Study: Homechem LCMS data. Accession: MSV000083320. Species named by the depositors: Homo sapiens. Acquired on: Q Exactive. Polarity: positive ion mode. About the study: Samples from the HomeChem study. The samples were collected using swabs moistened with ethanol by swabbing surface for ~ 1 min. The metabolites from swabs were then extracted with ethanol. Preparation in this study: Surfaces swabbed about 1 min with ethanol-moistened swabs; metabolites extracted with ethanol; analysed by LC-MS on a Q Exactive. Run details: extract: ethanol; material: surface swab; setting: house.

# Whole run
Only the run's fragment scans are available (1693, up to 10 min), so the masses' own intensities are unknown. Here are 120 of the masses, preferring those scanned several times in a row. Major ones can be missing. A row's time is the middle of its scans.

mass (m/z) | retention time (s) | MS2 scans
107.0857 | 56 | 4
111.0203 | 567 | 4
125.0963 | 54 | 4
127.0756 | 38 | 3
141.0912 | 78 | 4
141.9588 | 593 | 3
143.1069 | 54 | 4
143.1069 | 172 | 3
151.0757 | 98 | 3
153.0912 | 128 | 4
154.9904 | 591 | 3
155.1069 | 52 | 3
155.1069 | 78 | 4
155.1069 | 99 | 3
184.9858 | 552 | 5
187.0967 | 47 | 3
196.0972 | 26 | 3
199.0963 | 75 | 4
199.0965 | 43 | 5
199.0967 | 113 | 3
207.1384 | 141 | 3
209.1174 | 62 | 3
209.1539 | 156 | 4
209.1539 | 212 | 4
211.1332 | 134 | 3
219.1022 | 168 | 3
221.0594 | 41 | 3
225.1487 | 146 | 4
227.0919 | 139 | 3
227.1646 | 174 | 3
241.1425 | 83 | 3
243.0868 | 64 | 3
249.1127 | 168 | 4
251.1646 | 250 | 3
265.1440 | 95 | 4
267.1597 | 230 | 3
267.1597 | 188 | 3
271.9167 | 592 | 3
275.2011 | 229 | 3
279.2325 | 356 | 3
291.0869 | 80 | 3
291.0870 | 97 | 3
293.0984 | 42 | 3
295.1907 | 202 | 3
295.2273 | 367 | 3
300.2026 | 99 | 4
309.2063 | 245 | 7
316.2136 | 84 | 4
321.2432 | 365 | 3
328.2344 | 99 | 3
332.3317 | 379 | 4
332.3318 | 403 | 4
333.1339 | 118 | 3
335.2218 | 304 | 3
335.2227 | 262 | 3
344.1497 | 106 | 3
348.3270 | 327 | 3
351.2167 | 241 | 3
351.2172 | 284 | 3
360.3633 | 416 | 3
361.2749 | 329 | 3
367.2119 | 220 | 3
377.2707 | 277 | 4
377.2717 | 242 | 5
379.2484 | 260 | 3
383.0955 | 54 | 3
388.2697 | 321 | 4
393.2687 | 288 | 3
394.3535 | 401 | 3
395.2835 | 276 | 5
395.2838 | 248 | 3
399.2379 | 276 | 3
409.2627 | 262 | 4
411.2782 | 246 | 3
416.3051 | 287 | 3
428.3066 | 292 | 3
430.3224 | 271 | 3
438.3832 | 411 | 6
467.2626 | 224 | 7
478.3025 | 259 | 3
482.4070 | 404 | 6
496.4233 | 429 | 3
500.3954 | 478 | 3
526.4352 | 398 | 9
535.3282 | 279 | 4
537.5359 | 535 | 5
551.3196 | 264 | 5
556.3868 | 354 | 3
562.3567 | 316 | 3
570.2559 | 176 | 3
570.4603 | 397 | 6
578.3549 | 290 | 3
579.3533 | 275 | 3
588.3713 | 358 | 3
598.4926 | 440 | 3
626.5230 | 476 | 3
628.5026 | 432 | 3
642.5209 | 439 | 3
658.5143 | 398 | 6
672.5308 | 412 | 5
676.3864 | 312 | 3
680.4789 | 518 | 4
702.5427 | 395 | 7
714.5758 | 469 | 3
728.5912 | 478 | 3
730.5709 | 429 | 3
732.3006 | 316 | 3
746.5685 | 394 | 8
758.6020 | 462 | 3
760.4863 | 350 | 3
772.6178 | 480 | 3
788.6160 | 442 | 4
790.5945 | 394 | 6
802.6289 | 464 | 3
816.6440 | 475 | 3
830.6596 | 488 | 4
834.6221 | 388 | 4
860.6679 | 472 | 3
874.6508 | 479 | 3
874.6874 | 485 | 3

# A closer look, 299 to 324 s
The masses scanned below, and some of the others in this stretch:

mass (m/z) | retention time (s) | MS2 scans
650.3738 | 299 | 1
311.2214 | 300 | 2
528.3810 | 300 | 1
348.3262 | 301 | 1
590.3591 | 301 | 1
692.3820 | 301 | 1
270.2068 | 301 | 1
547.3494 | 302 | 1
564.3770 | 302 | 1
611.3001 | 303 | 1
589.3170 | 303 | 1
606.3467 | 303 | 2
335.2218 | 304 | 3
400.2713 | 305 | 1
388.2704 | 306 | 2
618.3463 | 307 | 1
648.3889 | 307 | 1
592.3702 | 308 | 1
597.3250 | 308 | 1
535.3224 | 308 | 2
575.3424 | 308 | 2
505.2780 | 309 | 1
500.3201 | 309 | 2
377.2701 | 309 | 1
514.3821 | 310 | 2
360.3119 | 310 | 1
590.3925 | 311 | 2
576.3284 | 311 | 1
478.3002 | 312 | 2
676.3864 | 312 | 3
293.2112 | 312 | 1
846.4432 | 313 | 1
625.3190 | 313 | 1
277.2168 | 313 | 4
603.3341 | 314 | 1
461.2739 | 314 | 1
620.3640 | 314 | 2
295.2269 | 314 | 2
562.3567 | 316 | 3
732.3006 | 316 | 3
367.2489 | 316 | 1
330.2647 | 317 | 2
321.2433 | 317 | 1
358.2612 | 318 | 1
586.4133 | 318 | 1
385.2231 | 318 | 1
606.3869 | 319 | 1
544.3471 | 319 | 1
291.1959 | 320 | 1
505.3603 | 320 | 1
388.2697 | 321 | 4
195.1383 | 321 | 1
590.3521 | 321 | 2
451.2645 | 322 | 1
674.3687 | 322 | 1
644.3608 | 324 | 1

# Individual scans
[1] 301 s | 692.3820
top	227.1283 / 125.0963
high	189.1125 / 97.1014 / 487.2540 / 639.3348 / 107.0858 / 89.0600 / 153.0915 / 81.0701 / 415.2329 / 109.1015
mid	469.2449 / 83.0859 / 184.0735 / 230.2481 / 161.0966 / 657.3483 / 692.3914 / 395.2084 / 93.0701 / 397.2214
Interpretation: Fragments with one fitting formula: 153.0915 C9H13O2+, 109.1015 C8H13+, 107.0858 C8H11+, 97.1014 C7H13+, 93.0701 C7H9+, 89.0600 C4H9O2+, 83.0859 C6H11+, 81.0701 C6H9+. Ranked ion formulas (unconfirmed): C40H54NO9+ 0.19.

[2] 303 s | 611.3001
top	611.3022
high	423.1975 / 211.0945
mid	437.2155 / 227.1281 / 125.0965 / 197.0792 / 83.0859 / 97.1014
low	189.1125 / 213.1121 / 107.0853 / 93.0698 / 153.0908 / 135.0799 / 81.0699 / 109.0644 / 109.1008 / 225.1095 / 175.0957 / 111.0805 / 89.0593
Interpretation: Fragments with one fitting formula: 111.0805 C7H11O+, 109.1008 C8H13+, 107.0853 C8H11+, 97.1014 C7H13+, 93.0698 C7H9+, 89.0593 C4H9O2+, 83.0859 C6H11+, 81.0699 C6H9+.

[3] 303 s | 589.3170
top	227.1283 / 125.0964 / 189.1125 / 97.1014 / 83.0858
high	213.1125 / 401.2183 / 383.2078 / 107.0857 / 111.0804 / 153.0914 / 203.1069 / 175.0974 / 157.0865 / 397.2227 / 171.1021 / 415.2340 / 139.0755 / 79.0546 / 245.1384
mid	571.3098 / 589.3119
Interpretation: The ion is best explained as C36H45O7+.
Peak assignments: 589.3119 = precursor; 397.2227 = C21H33O7+ (C15H12 lost); 383.2078 = C20H31O7+; 245.1384 = C12H21O5+; 227.1283 = C12H19O4+; 213.1125 = C11H17O4+; 203.1069 = C13H15O2+; 189.1125 = C9H17O4+; 175.0974 = C8H15O4+; 171.1021 = C9H15O3+; 157.0865 = C8H13O3+; 153.0914 = C9H13O2+; 139.0755 = C8H11O2+; 111.0804 = C7H11O+; 107.0857 = C8H11+; 97.1014 = C7H13+; 83.0858 = C6H11+; 79.0546 = C6H7+

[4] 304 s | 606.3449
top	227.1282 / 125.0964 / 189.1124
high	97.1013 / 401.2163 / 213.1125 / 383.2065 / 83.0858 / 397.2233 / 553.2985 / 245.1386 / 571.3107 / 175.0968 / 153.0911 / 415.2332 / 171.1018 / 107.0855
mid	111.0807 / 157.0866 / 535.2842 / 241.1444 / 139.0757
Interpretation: Fragments with one fitting formula: 171.1018 C9H15O3+, 157.0866 C8H13O3+, 139.0757 C8H11O2+, 111.0807 C7H11O+, 107.0855 C8H11+, 97.1013 C7H13+, 83.0858 C6H11+.

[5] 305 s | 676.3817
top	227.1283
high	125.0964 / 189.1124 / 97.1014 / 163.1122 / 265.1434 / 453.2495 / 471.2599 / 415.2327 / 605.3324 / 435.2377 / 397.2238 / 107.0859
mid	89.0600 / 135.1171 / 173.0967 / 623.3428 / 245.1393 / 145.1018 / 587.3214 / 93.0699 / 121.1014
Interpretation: Fragments with one fitting formula: 163.1122 C11H15O+, 145.1018 C11H13+, 135.1171 C10H15+, 121.1014 C9H13+, 107.0859 C8H11+, 97.1014 C7H13+, 93.0699 C7H9+, 89.0600 C4H9O2+. Ranked ion formulas (unconfirmed): C35H54N3O10+ 0.20.

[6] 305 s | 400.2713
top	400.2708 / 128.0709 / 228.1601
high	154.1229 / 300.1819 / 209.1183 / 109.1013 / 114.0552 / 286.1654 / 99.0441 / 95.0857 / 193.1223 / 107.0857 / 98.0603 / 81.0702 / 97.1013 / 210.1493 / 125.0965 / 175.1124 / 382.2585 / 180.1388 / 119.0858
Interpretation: Ranked ion formulas (unconfirmed): C21H38NO6+ 0.80. The first would be C21H37NO6 as [M+H]+. Assuming C21H38NO6+: fragment formulas: 382.2585 C21H36NO5+, 300.1819 C15H26NO5+, 286.1654 C14H24NO5+, 228.1601 C12H22NO3+, 210.1493 C12H20NO2+, 209.1183 C12H17O3+, 193.1223 C12H17O2+, 180.1388 C11H18NO+, 175.1124 C12H15O+, 154.1229 C9H16NO+, 128.0709 C6H10NO2+, 119.0858 C9H11+, 114.0552 C5H8NO2+, 109.1013 C8H13+, 107.0857 C8H11+, 99.0441 C5H7O2+, 98.0603 C5H8NO+, 97.1013 C7H13+, 95.0857 C7H11+, 81.0702 C6H9+.

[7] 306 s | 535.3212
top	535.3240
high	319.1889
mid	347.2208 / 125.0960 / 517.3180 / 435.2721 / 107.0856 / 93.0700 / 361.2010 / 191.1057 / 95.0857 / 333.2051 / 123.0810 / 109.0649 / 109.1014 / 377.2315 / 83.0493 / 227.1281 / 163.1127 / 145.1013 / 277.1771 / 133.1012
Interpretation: Fragments with one fitting formula: 145.1013 C11H13+, 133.1012 C10H13+, 123.0810 C8H11O+, 109.1014 C8H13+, 109.0649 C7H9O+, 107.0856 C8H11+, 95.0857 C7H11+, 93.0700 C7H9+, 83.0493 C5H7O+.

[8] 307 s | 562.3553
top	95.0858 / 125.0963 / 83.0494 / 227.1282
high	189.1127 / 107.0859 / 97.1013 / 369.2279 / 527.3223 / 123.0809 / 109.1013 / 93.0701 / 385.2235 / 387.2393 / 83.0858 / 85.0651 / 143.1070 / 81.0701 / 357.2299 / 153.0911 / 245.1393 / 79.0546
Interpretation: Fragments with one fitting formula: 143.1070 C8H15O2+, 123.0809 C8H11O+, 109.1013 C8H13+, 107.0859 C8H11+, 97.1013 C7H13+, 95.0858 C7H11+, 93.0701 C7H9+, 85.0651 C5H9O+, 83.0858 C6H11+, 83.0494 C5H7O+, 81.0701 C6H9+, 79.0546 C6H7+.

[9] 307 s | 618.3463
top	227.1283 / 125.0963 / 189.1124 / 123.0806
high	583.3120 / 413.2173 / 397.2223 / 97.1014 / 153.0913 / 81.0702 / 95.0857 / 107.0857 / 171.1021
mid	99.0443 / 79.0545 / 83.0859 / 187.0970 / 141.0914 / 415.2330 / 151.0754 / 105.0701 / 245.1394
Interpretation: Fragments with one fitting formula: 171.1021 C9H15O3+, 141.0914 C8H13O2+, 123.0806 C8H11O+, 107.0857 C8H11+, 105.0701 C8H9+, 99.0443 C5H7O2+, 97.1014 C7H13+, 95.0857 C7H11+, 83.0859 C6H11+, 81.0702 C6H9+, 79.0545 C6H7+.

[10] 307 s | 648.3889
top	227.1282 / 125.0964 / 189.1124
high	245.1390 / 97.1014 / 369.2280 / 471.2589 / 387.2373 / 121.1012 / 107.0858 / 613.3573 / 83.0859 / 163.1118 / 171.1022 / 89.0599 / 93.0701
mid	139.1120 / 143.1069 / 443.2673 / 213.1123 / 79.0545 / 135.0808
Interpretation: Fragments with one fitting formula: 171.1022 C9H15O3+, 163.1118 C11H15O+, 143.1069 C8H15O2+, 139.1120 C9H15O+, 121.1012 C9H13+, 107.0858 C8H11+, 97.1014 C7H13+, 93.0701 C7H9+, 89.0599 C4H9O2+, 83.0859 C6H11+, 79.0545 C6H7+.

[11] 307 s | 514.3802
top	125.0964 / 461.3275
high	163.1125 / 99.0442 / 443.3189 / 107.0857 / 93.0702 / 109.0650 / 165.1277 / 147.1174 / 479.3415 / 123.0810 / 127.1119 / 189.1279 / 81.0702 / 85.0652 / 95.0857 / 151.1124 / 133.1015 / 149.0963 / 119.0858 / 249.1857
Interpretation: Fragments with one fitting formula: 165.1277 C11H17O+, 163.1125 C11H15O+, 151.1124 C10H15O+, 149.0963 C10H13O+, 147.1174 C11H15+, 133.1015 C10H13+, 127.1119 C8H15O+, 123.0810 C8H11O+, 119.0858 C9H11+, 109.0650 C7H9O+, 107.0857 C8H11+, 99.0442 C5H7O2+, 95.0857 C7H11+, 93.0702 C7H9+, 85.0652 C5H9O+, 81.0702 C6H9+.

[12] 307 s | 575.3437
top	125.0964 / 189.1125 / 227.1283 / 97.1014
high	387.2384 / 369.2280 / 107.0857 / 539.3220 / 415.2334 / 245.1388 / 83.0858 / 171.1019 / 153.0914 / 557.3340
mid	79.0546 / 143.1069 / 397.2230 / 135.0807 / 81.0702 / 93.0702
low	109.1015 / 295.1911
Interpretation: Ion formula probably C29H51O11+.
Peak assignments: 557.3340 = C29H49O10+ (H2O lost); 539.3220 = C29H47O9+ (2 H2O lost); 415.2334 = C21H35O8+ (C8H16O3 lost); 397.2230 = C21H33O7+ (C8H18O4 lost); 387.2384 = C20H35O7+ (C9H16O4 lost); 369.2280 = C20H33O6+; 245.1388 = C12H21O5+; 227.1283 = C12H19O4+; 189.1125 = C9H17O4+; 171.1019 = C9H15O3+; 153.0914 = C9H13O2+; 143.1069 = C8H15O2+; 107.0857 = C8H11+; 97.1014 = C7H13+; 93.0702 = C7H9+; 83.0858 = C6H11+; 81.0702 = C6H9+; 79.0546 = C6H7+

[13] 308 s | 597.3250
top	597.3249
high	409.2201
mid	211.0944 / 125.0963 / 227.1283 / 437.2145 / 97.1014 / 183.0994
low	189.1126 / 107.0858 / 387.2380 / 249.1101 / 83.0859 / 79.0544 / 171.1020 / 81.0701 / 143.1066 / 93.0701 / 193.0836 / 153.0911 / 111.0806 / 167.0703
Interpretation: Ion formula probably C29H50NaO11+.
Peak assignments: 597.3249 = precursor; 437.2145 = C21H34NaO8+ (C8H16O3 lost); 409.2201 = C20H34NaO7+ (C9H16O4 lost); 387.2380 = C20H35O7+; 249.1101 = C12H18NaO4+; 227.1283 = C12H19O4+; 211.0944 = C9H16NaO4+; 189.1126 = C9H17O4+; 183.0994 = C8H16NaO3+; 171.1020 = C9H15O3+; 107.0858 = C8H11+; 97.1014 = C7H13+; 83.0859 = C6H11+; 81.0701 = C6H9+; 79.0544 = C6H7+

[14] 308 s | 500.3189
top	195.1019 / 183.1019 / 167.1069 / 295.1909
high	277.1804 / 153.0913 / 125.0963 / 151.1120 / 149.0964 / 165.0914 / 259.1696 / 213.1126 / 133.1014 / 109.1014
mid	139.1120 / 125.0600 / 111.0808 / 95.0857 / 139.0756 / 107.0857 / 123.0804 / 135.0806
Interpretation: Fragments with one fitting formula: 165.0914 C10H13O2+, 153.0913 C9H13O2+, 151.1120 C10H15O+, 149.0964 C10H13O+, 139.1120 C9H15O+, 133.1014 C10H13+, 125.0600 C7H9O2+, 123.0804 C8H11O+, 111.0808 C7H11O+, 109.1014 C8H13+, 107.0857 C8H11+, 95.0857 C7H11+.

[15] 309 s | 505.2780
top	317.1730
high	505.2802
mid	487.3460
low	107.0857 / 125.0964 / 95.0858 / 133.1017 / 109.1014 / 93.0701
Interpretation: C26H42NaO8+; most likely C26H42O8 as [M+Na]+. No structure assigned.
Peak assignments: 505.2802 = precursor; 317.1730 = C17H26NaO4+ (C9H16O4 lost)

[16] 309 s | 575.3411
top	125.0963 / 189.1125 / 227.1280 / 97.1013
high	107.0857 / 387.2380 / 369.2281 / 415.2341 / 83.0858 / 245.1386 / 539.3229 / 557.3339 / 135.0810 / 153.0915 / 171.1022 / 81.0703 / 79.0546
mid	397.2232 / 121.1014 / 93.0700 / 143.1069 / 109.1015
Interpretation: C25H47N6O9+ fits the precursor's mass; [M+H]+ of C25H46N6O9. Structure not assigned.
Peak assignments: 387.2380 = C20H35O7+ (C5H12N6O2 lost); 369.2281 = C20H33O6+; 245.1386 = C12H21O5+; 227.1280 = C12H19O4+; 189.1125 = C9H17O4+; 171.1022 = C9H15O3+; 153.0915 = C9H13O2+; 143.1069 = C8H15O2+; 121.1014 = C9H13+; 109.1015 = C8H13+; 107.0857 = C8H11+; 97.1013 = C7H13+; 93.0700 = C7H9+; 83.0858 = C6H11+; 81.0703 = C6H9+; 79.0546 = C6H7+

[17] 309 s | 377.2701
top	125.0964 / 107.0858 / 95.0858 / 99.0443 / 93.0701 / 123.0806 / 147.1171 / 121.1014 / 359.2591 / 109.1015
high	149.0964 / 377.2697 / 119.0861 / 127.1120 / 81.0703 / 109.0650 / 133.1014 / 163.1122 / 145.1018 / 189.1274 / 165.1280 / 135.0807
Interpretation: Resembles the [M+H]+ spectrum of 5-(1,2,4a,5-tetramethyl-7-oxo-3,4,8,8a-tetrahydro-2H-naphthalen-1-yl)-3-methylpentanoic acid (CC1=CC(=O)CC2C1(C)CCC(C)C2(C)CCC(C)CC(=O)O, m/z 321.2424); the precursor differs by +C3H4O. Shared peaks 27, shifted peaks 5. That gives C23H36O4 ([M+H]+). Treat the relationship as a lead only.
Peak assignments: 377.2697 = precursor; 189.1274 = C13H17O+ (C10H20O3 lost); 165.1280 = C11H17O+; 163.1122 = C11H15O+; 149.0964 = C10H13O+; 147.1171 = C11H15+; 145.1018 = C11H13+; 133.1014 = C10H13+; 123.0806 = C8H11O+; 121.1014 = C9H13+; 119.0861 = C9H11+; 109.1015 = C8H13+; 109.0650 = C7H9O+; 107.0858 = C8H11+; 99.0443 = C5H7O2+; 95.0858 = C7H11+; 93.0701 = C7H9+; 81.0703 = C6H9+

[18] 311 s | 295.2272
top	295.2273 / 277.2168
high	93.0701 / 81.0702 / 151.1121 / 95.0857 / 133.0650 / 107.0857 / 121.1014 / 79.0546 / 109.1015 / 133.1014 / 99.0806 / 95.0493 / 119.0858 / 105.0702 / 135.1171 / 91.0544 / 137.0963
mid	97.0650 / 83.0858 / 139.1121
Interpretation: The ion is C18H31O3+. Class: Fatty Acyls.
Peak assignments: 295.2273 = precursor; 277.2168 = C18H29O2+ (H2O lost); 151.1121 = C10H15O+ (C8H16O2 lost); 139.1121 = C9H15O+ (C9H16O2 lost); 137.0963 = C9H13O+ (C9H18O2 lost); 135.1171 = C10H15+ (C8H16O3 lost); 133.1014 = C10H13+ (C8H18O3 lost); 133.0650 = C9H9O+; 121.1014 = C9H13+ (C9H18O3 lost); 119.0858 = C9H11+ (C9H20O3 lost); 109.1015 = C8H13+ (C10H18O3 lost); 107.0857 = C8H11+ (C10H20O3 lost); 105.0702 = C8H9+ (C10H22O3 lost); 99.0806 = C6H11O+ (C12H20O2 lost); 97.0650 = C6H9O+ (C12H22O2 lost); 95.0857 = C7H11+; 95.0493 = C6H7O+; 93.0701 = C7H9+; 91.0544 = C7H7+; 83.0858 = C6H11+; 81.0702 = C6H9+; 79.0546 = C6H7+

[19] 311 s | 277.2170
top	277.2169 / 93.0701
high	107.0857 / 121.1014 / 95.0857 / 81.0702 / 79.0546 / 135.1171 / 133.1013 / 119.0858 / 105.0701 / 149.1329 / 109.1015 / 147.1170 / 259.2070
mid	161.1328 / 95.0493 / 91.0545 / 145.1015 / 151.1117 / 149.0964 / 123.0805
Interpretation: The ion is C18H29O2+.
Peak assignments: 277.2169 = precursor; 259.2070 = C18H27O+ (H2O lost); 161.1328 = C12H17+ (C6H12O2 lost); 151.1117 = C10H15O+ (C8H14O lost); 149.1329 = C11H17+ (C7H12O2 lost); 149.0964 = C10H13O+ (C8H16O lost); 147.1170 = C11H15+ (C7H14O2 lost); 145.1015 = C11H13+ (C7H16O2 lost); 135.1171 = C10H15+ (C8H14O2 lost); 133.1013 = C10H13+ (C8H16O2 lost); 123.0805 = C8H11O+ (C10H18O lost); 121.1014 = C9H13+ (C9H16O2 lost); 119.0858 = C9H11+ (C9H18O2 lost); 109.1015 = C8H13+ (C10H16O2 lost); 107.0857 = C8H11+ (C10H18O2 lost); 105.0701 = C8H9+ (C10H20O2 lost); 95.0857 = C7H11+ (C11H18O2 lost); 95.0493 = C6H7O+ (C12H22O lost); 93.0701 = C7H9+ (C11H20O2 lost); 91.0545 = C7H7+ (C11H22O2 lost); 81.0702 = C6H9+ (C12H20O2 lost); 79.0546 = C6H7+ (C12H22O2 lost)

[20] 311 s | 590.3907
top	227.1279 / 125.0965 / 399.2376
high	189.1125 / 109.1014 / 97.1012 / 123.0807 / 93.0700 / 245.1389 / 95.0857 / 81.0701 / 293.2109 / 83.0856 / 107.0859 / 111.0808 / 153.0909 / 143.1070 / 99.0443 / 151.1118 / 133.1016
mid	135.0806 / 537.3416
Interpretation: Ion formula probably C30H56NO10+. This ion alone may not settle the call.
Peak assignments: 537.3416 = C30H49O8+ (2 H2O + NH3 lost); 399.2376 = C21H35O7+ (C9H21NO3 lost); 293.2109 = C18H29O3+; 245.1389 = C12H21O5+; 227.1279 = C12H19O4+; 189.1125 = C9H17O4+; 153.0909 = C9H13O2+; 151.1118 = C10H15O+; 143.1070 = C8H15O2+; 133.1016 = C10H13+; 123.0807 = C8H11O+; 111.0808 = C7H11O+; 109.1014 = C8H13+; 107.0859 = C8H11+; 99.0443 = C5H7O2+; 97.1012 = C7H13+; 95.0857 = C7H11+; 93.0700 = C7H9+; 83.0856 = C6H11+; 81.0701 = C6H9+

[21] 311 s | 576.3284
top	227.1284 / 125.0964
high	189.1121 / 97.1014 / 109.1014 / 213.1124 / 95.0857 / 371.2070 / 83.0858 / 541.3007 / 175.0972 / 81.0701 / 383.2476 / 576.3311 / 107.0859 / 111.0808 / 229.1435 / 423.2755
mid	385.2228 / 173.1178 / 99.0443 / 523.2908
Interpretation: Ranked ion formulas (unconfirmed): C30H46N3O8+ 0.56; C26H52NNaO9P+ 0.41. Assuming C30H46N3O8+: assigned product ions: 423.2755 C24H39O6+, 385.2228 C20H33O7+, 383.2476 C27H31N2+, 371.2070 C19H31O7+, 229.1435 C12H21O4+, 227.1284 C12H19O4+, 213.1124 C11H17O4+, 189.1121 C9H17O4+, 175.0972 C8H15O4+, 173.1178 C9H17O3+, 111.0808 C7H11O+, 109.1014 C8H13+, 107.0859 C8H11+, 99.0443 C5H7O2+, 97.1014 C7H13+, 95.0857 C7H11+, 83.0858 C6H11+, 81.0701 C6H9+.

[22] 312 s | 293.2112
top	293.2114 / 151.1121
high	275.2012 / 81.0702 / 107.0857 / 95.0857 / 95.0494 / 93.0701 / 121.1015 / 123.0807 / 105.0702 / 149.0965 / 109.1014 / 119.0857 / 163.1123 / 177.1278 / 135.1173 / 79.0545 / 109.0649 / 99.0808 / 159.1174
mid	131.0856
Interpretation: The ion is C18H29O3+.
Peak assignments: 293.2114 = precursor; 275.2012 = C18H27O2+ (H2O lost); 177.1278 = C12H17O+ (C6H12O2 lost); 163.1123 = C11H15O+ (C7H14O2 lost); 159.1174 = C12H15+ (C6H14O3 lost); 151.1121 = C10H15O+ (C8H14O2 lost); 149.0965 = C10H13O+ (C8H16O2 lost); 135.1173 = C10H15+ (C8H14O3 lost); 131.0856 = C10H11+ (C8H18O3 lost); 123.0807 = C8H11O+ (C10H18O2 lost); 121.1015 = C9H13+ (C9H16O3 lost); 119.0857 = C9H11+ (C9H18O3 lost); 109.1014 = C8H13+ (C10H16O3 lost); 109.0649 = C7H9O+ (C11H20O2 lost); 107.0857 = C8H11+ (C10H18O3 lost); 105.0702 = C8H9+ (C10H20O3 lost); 99.0808 = C6H11O+ (C12H18O2 lost); 95.0857 = C7H11+ (C11H18O3 lost); 95.0494 = C6H7O+ (C12H22O2 lost); 93.0701 = C7H9+; 81.0702 = C6H9+; 79.0545 = C6H7+

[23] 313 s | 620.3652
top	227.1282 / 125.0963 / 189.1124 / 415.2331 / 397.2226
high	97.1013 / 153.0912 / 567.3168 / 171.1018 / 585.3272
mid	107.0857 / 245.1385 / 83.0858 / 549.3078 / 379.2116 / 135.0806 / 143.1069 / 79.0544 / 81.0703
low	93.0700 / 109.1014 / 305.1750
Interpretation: Ion formula probably C30H54NO12+.
Peak assignments: 585.3272 = C30H49O11+ (H2O + NH3 lost); 567.3168 = C30H47O10+ (2 H2O + NH3 lost); 549.3078 = C30H45O9+; 415.2331 = C21H35O8+; 397.2226 = C21H33O7+; 245.1385 = C12H21O5+; 227.1282 = C12H19O4+; 189.1124 = C9H17O4+; 171.1018 = C9H15O3+; 153.0912 = C9H13O2+; 143.1069 = C8H15O2+; 107.0857 = C8H11+; 97.1013 = C7H13+; 83.0858 = C6H11+; 81.0703 = C6H9+; 79.0544 = C6H7+

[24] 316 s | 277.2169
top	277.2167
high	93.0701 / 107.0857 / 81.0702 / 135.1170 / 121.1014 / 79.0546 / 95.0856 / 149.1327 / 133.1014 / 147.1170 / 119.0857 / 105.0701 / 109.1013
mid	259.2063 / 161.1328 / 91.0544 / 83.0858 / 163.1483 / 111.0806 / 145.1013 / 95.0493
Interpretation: The ion is C18H29O2+.
Peak assignments: 277.2167 = precursor; 259.2063 = C18H27O+ (H2O lost); 163.1483 = C12H19+ (C6H10O2 lost); 161.1328 = C12H17+ (C6H12O2 lost); 149.1327 = C11H17+ (C7H12O2 lost); 147.1170 = C11H15+ (C7H14O2 lost); 145.1013 = C11H13+ (C7H16O2 lost); 135.1170 = C10H15+ (C8H14O2 lost); 133.1014 = C10H13+ (C8H16O2 lost); 121.1014 = C9H13+ (C9H16O2 lost); 119.0857 = C9H11+ (C9H18O2 lost); 111.0806 = C7H11O+ (C11H18O lost); 109.1013 = C8H13+ (C10H16O2 lost); 107.0857 = C8H11+ (C10H18O2 lost); 105.0701 = C8H9+ (C10H20O2 lost); 95.0856 = C7H11+ (C11H18O2 lost); 95.0493 = C6H7O+ (C12H22O lost); 93.0701 = C7H9+ (C11H20O2 lost); 91.0544 = C7H7+ (C11H22O2 lost); 83.0858 = C6H11+ (C12H18O2 lost); 81.0702 = C6H9+ (C12H20O2 lost); 79.0546 = C6H7+ (C12H22O2 lost)

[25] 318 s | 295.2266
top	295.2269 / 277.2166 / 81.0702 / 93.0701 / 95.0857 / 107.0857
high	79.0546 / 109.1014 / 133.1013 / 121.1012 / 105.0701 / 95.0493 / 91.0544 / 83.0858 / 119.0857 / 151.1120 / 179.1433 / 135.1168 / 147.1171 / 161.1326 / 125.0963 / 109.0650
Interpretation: The ion is C18H31O3+.
Peak assignments: 295.2269 = precursor; 277.2166 = C18H29O2+ (H2O lost); 179.1433 = C12H19O+ (C6H12O2 lost); 161.1326 = C12H17+ (C6H14O3 lost); 151.1120 = C10H15O+ (C8H16O2 lost); 147.1171 = C11H15+ (C7H16O3 lost); 135.1168 = C10H15+ (C8H16O3 lost); 133.1013 = C10H13+ (C8H18O3 lost); 121.1012 = C9H13+ (C9H18O3 lost); 119.0857 = C9H11+ (C9H20O3 lost); 109.1014 = C8H13+ (C10H18O3 lost); 109.0650 = C7H9O+ (C11H22O2 lost); 107.0857 = C8H11+ (C10H20O3 lost); 105.0701 = C8H9+ (C10H22O3 lost); 95.0857 = C7H11+; 95.0493 = C6H7O+; 93.0701 = C7H9+; 91.0544 = C7H7+; 83.0858 = C6H11+; 81.0702 = C6H9+; 79.0546 = C6H7+

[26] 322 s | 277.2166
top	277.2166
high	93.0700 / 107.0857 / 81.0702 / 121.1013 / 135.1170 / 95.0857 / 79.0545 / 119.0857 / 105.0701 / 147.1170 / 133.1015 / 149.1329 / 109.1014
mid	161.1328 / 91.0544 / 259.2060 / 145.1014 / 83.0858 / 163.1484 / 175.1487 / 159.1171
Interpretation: The ion is C18H29O2+.
Peak assignments: 277.2166 = precursor; 259.2060 = C18H27O+ (H2O lost); 175.1487 = C13H19+ (C5H10O2 lost); 163.1484 = C12H19+ (C6H10O2 lost); 161.1328 = C12H17+ (C6H12O2 lost); 159.1171 = C12H15+ (C6H14O2 lost); 149.1329 = C11H17+ (C7H12O2 lost); 147.1170 = C11H15+ (C7H14O2 lost); 145.1014 = C11H13+ (C7H16O2 lost); 135.1170 = C10H15+ (C8H14O2 lost); 133.1015 = C10H13+ (C8H16O2 lost); 121.1013 = C9H13+ (C9H16O2 lost); 119.0857 = C9H11+ (C9H18O2 lost); 109.1014 = C8H13+ (C10H16O2 lost); 107.0857 = C8H11+ (C10H18O2 lost); 105.0701 = C8H9+ (C10H20O2 lost); 95.0857 = C7H11+ (C11H18O2 lost); 93.0700 = C7H9+ (C11H20O2 lost); 91.0544 = C7H7+ (C11H22O2 lost); 83.0858 = C6H11+ (C12H18O2 lost); 81.0702 = C6H9+ (C12H20O2 lost); 79.0545 = C6H7+ (C12H22O2 lost)

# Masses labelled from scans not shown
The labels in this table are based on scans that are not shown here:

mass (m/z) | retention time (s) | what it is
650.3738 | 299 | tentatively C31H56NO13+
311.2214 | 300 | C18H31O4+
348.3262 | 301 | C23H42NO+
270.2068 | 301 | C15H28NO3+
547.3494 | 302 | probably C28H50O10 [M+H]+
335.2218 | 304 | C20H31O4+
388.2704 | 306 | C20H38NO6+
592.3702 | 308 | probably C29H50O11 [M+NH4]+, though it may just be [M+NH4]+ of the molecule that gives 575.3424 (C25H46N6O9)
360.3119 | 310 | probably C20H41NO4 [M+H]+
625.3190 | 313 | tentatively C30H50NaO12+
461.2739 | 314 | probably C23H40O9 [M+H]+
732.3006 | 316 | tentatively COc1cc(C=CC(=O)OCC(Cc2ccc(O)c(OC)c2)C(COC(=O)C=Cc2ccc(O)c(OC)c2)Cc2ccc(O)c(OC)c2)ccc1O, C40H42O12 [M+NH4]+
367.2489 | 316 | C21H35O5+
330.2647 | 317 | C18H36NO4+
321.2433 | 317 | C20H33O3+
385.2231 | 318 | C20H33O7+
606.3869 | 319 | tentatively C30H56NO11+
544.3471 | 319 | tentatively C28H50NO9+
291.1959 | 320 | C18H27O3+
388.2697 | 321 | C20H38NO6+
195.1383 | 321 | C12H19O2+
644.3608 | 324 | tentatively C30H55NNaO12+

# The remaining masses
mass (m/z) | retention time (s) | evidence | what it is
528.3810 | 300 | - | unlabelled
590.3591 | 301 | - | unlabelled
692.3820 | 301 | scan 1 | unlabelled
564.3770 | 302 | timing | probably [M+NH4]+ of the molecule that gives 547.3494 (C28H50O10)
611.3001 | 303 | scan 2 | unlabelled
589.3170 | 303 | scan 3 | C36H45O7+
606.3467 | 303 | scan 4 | unlabelled
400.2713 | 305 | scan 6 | unlabelled
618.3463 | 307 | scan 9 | unlabelled
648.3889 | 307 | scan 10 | unlabelled
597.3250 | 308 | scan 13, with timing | tentatively C29H50NaO11+, though it may just be [M+Na]+ of the molecule that gives 575.3424 (C25H46N6O9)
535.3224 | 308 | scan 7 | unlabelled
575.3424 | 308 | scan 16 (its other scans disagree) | probably C25H46N6O9 [M+H]+
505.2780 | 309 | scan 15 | probably C26H42O8 [M+Na]+
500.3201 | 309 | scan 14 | unlabelled
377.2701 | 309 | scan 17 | probably C23H36O4 [M+H]+
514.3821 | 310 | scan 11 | unlabelled
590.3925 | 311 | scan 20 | tentatively C30H56NO10+
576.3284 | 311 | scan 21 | unlabelled
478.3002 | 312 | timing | probably [M+NH4]+ of the molecule that gives 461.2739 (C23H40O9)
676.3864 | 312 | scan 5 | unlabelled
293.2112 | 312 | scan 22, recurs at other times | C18H29O3+ (perhaps background, or a peak's tail)
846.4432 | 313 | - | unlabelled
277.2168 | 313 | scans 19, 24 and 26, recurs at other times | C18H29O2+ (perhaps background, or a peak's tail)
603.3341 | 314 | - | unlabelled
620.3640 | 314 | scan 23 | tentatively C30H54NO12+
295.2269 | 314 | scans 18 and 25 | C18H31O3+
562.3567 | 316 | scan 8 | unlabelled
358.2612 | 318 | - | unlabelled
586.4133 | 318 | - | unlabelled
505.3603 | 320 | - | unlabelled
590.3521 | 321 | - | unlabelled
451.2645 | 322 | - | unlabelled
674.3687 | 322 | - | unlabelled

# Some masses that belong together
- At 302 s, 2 masses probably come from one molecule, C28H50O10: 547.3494 [M+H]+ and 564.3770 [M+NH4]+.
- At 314 s, 2 masses probably come from one molecule, C23H40O9: 461.2739 [M+H]+ and 478.3002 [M+NH4]+.